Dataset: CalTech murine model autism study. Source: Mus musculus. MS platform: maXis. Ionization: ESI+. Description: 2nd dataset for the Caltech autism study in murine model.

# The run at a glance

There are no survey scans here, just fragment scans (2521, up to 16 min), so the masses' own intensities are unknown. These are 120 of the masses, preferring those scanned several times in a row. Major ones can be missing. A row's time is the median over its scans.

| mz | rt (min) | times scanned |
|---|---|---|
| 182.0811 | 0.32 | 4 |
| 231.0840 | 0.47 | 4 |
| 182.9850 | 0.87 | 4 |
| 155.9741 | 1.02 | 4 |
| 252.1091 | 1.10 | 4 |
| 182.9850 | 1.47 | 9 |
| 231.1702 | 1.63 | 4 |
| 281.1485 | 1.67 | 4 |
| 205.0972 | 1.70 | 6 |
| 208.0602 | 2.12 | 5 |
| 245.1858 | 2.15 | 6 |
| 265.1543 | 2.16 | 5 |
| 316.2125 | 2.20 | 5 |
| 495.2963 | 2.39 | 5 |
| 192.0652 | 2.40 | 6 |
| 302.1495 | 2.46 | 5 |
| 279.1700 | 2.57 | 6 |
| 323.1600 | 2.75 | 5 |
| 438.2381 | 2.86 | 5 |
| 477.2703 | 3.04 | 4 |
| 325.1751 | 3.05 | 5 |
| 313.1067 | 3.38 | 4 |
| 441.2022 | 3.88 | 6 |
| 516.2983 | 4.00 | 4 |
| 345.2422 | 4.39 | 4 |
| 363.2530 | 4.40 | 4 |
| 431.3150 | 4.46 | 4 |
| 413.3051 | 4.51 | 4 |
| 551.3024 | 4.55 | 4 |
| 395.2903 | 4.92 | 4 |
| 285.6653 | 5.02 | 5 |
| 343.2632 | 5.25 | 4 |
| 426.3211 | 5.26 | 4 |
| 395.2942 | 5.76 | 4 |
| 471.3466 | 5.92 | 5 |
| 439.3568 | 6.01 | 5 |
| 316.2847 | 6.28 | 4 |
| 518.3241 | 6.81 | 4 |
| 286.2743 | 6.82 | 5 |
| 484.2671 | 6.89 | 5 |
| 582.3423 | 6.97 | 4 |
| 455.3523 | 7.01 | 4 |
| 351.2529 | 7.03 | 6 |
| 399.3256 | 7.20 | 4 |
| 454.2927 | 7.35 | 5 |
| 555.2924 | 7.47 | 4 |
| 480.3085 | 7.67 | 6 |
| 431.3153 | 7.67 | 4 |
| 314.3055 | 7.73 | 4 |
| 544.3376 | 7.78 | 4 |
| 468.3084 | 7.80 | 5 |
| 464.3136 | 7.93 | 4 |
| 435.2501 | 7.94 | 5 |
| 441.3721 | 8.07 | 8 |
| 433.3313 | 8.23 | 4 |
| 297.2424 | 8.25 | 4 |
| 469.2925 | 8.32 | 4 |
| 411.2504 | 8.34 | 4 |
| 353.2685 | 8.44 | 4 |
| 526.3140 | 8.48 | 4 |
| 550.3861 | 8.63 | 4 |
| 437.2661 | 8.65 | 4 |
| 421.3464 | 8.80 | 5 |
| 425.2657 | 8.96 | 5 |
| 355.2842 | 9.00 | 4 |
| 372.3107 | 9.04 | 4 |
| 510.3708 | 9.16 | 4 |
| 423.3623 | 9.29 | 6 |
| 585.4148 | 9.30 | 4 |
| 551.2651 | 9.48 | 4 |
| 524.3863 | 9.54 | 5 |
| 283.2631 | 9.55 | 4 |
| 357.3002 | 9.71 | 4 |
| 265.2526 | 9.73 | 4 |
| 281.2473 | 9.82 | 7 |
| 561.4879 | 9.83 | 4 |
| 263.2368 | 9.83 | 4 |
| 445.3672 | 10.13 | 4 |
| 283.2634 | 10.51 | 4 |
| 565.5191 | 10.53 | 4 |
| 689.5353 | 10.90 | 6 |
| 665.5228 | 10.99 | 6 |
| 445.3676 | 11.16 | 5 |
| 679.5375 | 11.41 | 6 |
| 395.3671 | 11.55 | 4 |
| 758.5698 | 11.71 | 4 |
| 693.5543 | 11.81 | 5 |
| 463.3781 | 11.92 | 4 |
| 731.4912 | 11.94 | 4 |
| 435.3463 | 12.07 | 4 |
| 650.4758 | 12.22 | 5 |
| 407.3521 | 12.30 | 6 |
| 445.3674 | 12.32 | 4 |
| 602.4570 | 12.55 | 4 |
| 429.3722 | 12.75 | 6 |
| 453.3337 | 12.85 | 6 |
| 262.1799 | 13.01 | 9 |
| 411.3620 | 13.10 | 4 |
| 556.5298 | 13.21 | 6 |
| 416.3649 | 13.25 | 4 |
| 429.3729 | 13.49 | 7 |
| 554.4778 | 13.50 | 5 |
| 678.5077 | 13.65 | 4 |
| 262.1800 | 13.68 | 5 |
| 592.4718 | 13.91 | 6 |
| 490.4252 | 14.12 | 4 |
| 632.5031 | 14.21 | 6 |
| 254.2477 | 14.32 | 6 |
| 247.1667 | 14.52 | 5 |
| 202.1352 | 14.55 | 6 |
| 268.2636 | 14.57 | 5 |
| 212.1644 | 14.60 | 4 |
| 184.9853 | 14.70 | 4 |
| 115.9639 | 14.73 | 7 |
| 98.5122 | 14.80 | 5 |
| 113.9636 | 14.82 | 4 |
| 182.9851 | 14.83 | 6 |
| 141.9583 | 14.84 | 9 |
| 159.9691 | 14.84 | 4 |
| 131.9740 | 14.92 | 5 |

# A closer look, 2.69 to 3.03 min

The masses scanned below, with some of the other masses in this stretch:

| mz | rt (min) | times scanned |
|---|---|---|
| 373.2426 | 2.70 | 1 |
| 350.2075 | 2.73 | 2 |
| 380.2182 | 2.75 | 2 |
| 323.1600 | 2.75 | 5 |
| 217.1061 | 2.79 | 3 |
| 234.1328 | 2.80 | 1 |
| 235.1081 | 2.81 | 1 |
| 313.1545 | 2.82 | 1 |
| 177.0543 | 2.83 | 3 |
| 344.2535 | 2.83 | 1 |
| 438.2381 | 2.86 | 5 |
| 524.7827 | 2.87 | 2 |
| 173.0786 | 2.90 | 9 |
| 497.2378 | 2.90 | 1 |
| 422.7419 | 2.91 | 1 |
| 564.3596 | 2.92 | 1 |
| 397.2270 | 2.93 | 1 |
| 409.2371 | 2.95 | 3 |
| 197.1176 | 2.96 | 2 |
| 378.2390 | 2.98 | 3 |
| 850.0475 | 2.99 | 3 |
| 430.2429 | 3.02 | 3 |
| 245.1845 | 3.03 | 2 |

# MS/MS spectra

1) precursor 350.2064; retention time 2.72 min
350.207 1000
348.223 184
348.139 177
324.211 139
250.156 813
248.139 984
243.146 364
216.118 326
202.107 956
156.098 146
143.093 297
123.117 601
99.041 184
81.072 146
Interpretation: C18H28N3O4+; most likely C18H27N3O4 as [M+H]+. No structure assigned. A better scan would help confirm this. (p = 0.73).
Peak assignments:
  123.117: C9H15+
  202.107: C9H16NO4+
  248.139: C13H18N3O2+
  250.156: C15H22O3+•
  350.207: C18H28N3O4+ precursor
Structure candidates for C18H27N3O4 [M+H]+, most likely first:
  Ala-Leu-Phe, CC(C)CC(NC(=O)C(C)N)C(=O)NC(Cc1ccccc1)C(=O)O, p=0.11
  Ala-Ile-Phe, CCC(C)C(NC(=O)C(C)N)C(=O)NC(Cc1ccccc1)C(=O)O, p=0.09
  Leu-Ala-Phe, CC(C)CC(N)C(=O)NC(C)C(=O)NC(Cc1ccccc1)C(=O)O, p=0.03
  none of these, p=0.77

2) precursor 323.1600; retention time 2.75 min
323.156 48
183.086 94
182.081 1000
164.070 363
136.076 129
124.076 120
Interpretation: Ion formula probably C16H23N2O5+. (p = 0.51).
Peak assignments:
  124.076: C7H10NO+
  136.076: C8H10NO+
  164.070: C9H10NO2+
  182.081: C9H12NO3+
  323.156: C16H23N2O5+ precursor

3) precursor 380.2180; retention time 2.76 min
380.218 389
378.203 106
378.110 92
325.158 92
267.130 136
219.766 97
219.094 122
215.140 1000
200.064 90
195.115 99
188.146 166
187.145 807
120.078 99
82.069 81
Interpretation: Ion formula probably C19H30N3O5+. A better scan would help confirm this.

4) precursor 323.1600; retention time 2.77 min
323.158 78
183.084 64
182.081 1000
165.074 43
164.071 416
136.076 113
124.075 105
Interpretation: Ion formula probably C16H23N2O5+. This spectrum alone may not be enough to confirm it. (p = 0.66).
Peak assignments:
  124.075: C7H10NO+
  136.076: C8H10NO+
  182.081: C9H12NO3+
  323.158: C16H23N2O5+ precursor

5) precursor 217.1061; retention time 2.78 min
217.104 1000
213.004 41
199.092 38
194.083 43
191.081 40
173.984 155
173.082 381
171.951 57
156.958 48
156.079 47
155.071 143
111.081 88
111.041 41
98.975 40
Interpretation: Composition C9H14N4NaO+; not identified further. A better scan would help confirm this.

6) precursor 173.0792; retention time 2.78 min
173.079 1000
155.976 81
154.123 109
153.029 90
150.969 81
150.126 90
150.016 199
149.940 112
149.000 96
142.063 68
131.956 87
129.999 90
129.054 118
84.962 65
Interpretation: Ion formula probably C7H10N4Na+. May be an in-source fragment.

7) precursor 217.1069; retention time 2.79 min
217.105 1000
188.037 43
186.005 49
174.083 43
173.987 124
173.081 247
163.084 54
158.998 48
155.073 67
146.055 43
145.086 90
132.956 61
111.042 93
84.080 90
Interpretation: Ion formula probably C9H14N4NaO+. A better scan would help confirm this.

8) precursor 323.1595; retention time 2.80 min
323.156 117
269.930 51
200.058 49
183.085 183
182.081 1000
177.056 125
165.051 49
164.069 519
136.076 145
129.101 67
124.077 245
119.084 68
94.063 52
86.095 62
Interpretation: Ion formula probably C16H23N2O5+. This spectrum alone may not be enough to confirm it. (p = 0.61).
Peak assignments:
  129.101: C6H13N2O+
  136.076: C8H10NO+
  164.069: C9H10NO2+
  165.051: C4H9N2O5+
  182.081: C9H12NO3+
  323.156: C16H23N2O5+ precursor

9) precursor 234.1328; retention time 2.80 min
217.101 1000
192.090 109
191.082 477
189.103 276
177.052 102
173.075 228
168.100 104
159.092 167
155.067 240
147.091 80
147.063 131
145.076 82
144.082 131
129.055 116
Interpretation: Composition C10H20NO5+; not identified further. A better scan would help confirm this. Some main peaks are unassigned, so the spectrum may be mixed.

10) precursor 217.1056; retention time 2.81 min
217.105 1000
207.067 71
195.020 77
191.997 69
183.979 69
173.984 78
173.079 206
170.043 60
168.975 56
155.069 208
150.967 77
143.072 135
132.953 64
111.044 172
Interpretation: Ion formula probably C9H14N4NaO+.

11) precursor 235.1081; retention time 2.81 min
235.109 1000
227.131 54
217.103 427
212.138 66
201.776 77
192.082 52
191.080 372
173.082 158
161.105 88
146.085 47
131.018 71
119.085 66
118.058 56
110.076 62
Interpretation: By mass alone: 173.082 C9H9N4+, 119.085 C9H11+.

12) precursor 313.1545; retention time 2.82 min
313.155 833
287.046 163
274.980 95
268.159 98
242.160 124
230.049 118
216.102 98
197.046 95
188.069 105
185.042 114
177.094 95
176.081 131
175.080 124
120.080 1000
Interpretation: C18H21N2O3+; most likely C18H20N2O3 as [M+H]+. No structure assigned. (p = 0.90).
Peak assignments:
  120.080: C8H10N+
  216.102: C13H14NO2+
  313.155: C18H21N2O3+ precursor
Structure candidates for C18H20N2O3 [M+H]+, most likely first:
  Phe-Phe, NC(Cc1ccccc1)C(=O)NC(Cc1ccccc1)C(=O)O, p=0.26
  none of these, p=0.74

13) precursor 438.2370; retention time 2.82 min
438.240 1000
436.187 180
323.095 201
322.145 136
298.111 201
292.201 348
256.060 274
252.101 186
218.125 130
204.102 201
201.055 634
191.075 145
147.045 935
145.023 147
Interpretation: Composition C25H32N3O4+; not identified further. A better scan would help confirm this.

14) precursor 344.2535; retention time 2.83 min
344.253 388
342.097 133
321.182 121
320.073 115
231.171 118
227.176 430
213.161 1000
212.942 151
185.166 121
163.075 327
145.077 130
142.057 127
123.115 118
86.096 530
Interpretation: Ion formula probably C17H34N3O4+. A better scan would help confirm this.

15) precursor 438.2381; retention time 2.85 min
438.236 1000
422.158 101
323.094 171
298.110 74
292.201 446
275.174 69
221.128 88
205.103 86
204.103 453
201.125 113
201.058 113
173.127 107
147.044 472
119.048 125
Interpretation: Tentatively Dicoumaroyl Spermidine, O=C(C=Cc1ccc(O)cc1)NCCCCNCCCNC(=O)C=Cc1ccc(O)cc1 (C25H31N3O4, [M+H]+). (p = 0.50).
Peak assignments:
  119.048: C6H5N3+•
  147.044: C9H7O2+
  201.125: C12H15N3+•
  221.128: C12H17N2O2+
  275.174: C16H23N2O2+
  292.201: C16H26N3O2+
  438.236: C25H32N3O4+ precursor
Structure candidates for C25H31N3O4 [M+H]+, most likely first:
  Dicoumaroyl Spermidine, O=C(C=Cc1ccc(O)cc1)NCCCCNCCCNC(=O)C=Cc1ccc(O)cc1, p=0.50
  O=C1CC(c2ccc(O)cc2)NCCCN(C(=O)C=Cc2ccc(O)cc2)CCCCN1, p=0.18
  none of these, p=0.32

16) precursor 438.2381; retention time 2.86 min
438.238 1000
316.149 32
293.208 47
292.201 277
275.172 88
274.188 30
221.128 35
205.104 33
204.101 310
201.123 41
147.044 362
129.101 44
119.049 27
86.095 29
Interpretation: [M+H]+ of C25H31N3O4, probably Dicoumaroyl Spermidine, O=C(C=Cc1ccc(O)cc1)NCCCCNCCCNC(=O)C=Cc1ccc(O)cc1. (p = 0.75).
Peak assignments:
  86.095: C5H12N+
  119.049: C8H7O+
  147.044: C9H7O2+ coumaroyl acylium
  201.123: C9H17N2O3+
  204.101: C12H14NO2+
  221.128: C12H17N2O2+
  292.201: C16H26N3O2+
  293.208: C16H27N3O2+•
  438.238: C25H32N3O4+ precursor
Structure candidates for C25H31N3O4 [M+H]+, most likely first:
  Dicoumaroyl Spermidine, O=C(C=Cc1ccc(O)cc1)NCCCCNCCCNC(=O)C=Cc1ccc(O)cc1, p=0.75
  O=C1CC(c2ccc(O)cc2)NCCCN(C(=O)C=Cc2ccc(O)cc2)CCCCN1, p=0.07
  none of these, p=0.18

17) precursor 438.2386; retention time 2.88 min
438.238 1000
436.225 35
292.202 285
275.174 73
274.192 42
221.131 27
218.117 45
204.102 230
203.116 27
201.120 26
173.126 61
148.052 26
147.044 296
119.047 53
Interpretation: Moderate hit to Dicoumaroyl Spermidine, O=C(C=Cc1ccc(O)cc1)NCCCCNCCCNC(=O)C=Cc1ccc(O)cc1; C25H31N3O4 as [M+H]+. The formula is firmer than the structure.
Peak assignments:
  119.047: C6H5N3+•
  147.044: C9H7O2+
  204.102: C12H14NO2+
  274.192: C18H26O2+•
  292.202: C16H26N3O2+
  438.238: C25H32N3O4+ precursor

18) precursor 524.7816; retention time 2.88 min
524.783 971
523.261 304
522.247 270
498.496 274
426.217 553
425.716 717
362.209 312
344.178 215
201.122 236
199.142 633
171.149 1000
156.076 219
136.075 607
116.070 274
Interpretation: By mass alone: 171.149 C9H19N2O+, 156.076 C6H10N3O2+, 136.075 C8H10NO+, 116.070 C5H10NO2+.

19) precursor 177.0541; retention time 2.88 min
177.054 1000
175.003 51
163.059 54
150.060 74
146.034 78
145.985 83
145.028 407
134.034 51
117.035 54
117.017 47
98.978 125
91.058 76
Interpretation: C10H9O3+; most likely C10H8O3 as [M+H]+. No structure assigned.

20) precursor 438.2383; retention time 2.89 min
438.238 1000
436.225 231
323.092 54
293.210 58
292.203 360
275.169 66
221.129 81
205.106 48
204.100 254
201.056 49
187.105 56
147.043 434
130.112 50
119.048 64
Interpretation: [M+H]+ of C25H31N3O4, probably Dicoumaroyl Spermidine, O=C(C=Cc1ccc(O)cc1)NCCCCNCCCNC(=O)C=Cc1ccc(O)cc1. (p = 0.79).
Peak assignments:
  119.048: C8H7O+
  147.043: C9H7O2+ coumaroyl acylium
  221.129: C12H17N2O2+
  292.203: C18H28O3+•
  438.238: C25H32N3O4+ precursor
Structure candidates for C25H31N3O4 [M+H]+, most likely first:
  Dicoumaroyl Spermidine, O=C(C=Cc1ccc(O)cc1)NCCCCNCCCNC(=O)C=Cc1ccc(O)cc1, p=0.79
  none of these, p=0.21

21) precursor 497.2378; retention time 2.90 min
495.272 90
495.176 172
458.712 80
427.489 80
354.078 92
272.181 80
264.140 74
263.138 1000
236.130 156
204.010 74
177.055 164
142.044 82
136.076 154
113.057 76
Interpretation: Unknown.

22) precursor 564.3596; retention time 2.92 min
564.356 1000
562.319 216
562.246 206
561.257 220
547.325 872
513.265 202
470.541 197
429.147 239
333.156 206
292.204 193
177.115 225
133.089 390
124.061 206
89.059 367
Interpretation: Ion formula probably C24H54NO13+.

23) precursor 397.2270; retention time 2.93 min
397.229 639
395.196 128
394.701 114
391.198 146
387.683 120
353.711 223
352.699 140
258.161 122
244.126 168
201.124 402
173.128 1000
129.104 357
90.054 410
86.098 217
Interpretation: Unassigned.

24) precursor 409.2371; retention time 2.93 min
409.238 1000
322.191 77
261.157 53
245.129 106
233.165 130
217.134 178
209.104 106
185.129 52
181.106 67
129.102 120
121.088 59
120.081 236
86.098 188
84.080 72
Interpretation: By mass alone: 129.102 C6H13N2O+, 120.081 C8H10N+, 84.080 C5H10N+.

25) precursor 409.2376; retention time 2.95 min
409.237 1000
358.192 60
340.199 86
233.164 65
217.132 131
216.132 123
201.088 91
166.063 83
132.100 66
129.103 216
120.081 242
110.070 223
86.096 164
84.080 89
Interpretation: By mass alone: 120.081 C8H10N+, 86.096 C5H12N+, 84.080 C5H10N+.

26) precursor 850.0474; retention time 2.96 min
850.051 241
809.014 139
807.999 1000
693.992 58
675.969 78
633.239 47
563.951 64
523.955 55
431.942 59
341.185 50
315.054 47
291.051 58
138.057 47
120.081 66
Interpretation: Precursor loses C3H6 to 807.999. By mass alone: 120.081 C8H10N+.

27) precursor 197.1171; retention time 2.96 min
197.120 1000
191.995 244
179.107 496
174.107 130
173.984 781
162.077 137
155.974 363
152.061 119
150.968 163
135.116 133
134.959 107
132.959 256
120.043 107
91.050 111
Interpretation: Precursor loses H2O to 179.107.

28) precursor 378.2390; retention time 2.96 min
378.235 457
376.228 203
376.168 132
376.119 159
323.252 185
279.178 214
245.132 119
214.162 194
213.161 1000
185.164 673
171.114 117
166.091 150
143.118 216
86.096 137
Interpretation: Ion formula probably C20H32N3O4+.

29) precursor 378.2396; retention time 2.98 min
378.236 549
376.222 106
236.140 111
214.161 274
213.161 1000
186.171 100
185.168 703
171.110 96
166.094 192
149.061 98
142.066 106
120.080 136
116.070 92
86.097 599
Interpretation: By mass alone: 142.066 C10H8N+, 120.080 C8H10N+, 116.070 C5H10NO2+.

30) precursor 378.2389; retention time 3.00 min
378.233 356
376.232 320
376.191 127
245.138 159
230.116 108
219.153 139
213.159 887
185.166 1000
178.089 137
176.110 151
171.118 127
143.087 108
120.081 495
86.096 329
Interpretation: Ion formula probably C20H32N3O4+.

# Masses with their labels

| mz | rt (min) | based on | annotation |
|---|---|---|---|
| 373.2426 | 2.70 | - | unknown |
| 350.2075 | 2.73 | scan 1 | probably C18H27N3O4 [M+H]+ |
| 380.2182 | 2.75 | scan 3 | tentatively C19H30N3O5+ |
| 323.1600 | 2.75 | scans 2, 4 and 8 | tentatively C16H23N2O5+ |
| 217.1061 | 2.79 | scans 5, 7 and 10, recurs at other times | probably C9H14N4NaO+ (perhaps background, or a peak's tail) |
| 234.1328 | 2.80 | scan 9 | probably C10H20NO5+ (the spectrum may be mixed) |
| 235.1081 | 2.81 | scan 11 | unknown |
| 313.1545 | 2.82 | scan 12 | probably C18H20N2O3 [M+H]+ |
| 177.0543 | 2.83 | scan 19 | probably C10H8O3 [M+H]+ |
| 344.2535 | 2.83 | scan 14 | tentatively C17H34N3O4+ |
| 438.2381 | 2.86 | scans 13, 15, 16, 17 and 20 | likely Dicoumaroyl Spermidine, C25H31N3O4 [M+H]+ |
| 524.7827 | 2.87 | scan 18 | unknown |
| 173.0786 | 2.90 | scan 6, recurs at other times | tentatively C7H10N4Na+ (perhaps background, or a peak's tail) |
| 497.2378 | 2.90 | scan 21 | unknown |
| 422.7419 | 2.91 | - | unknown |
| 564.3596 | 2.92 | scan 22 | tentatively C24H54NO13+ |
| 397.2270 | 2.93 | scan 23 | unknown |
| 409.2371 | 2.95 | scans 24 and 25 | unknown |
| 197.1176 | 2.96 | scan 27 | unknown |
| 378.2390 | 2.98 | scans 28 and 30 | tentatively C20H32N3O4+ |
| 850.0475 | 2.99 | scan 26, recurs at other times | unknown (perhaps background, or a peak's tail) |
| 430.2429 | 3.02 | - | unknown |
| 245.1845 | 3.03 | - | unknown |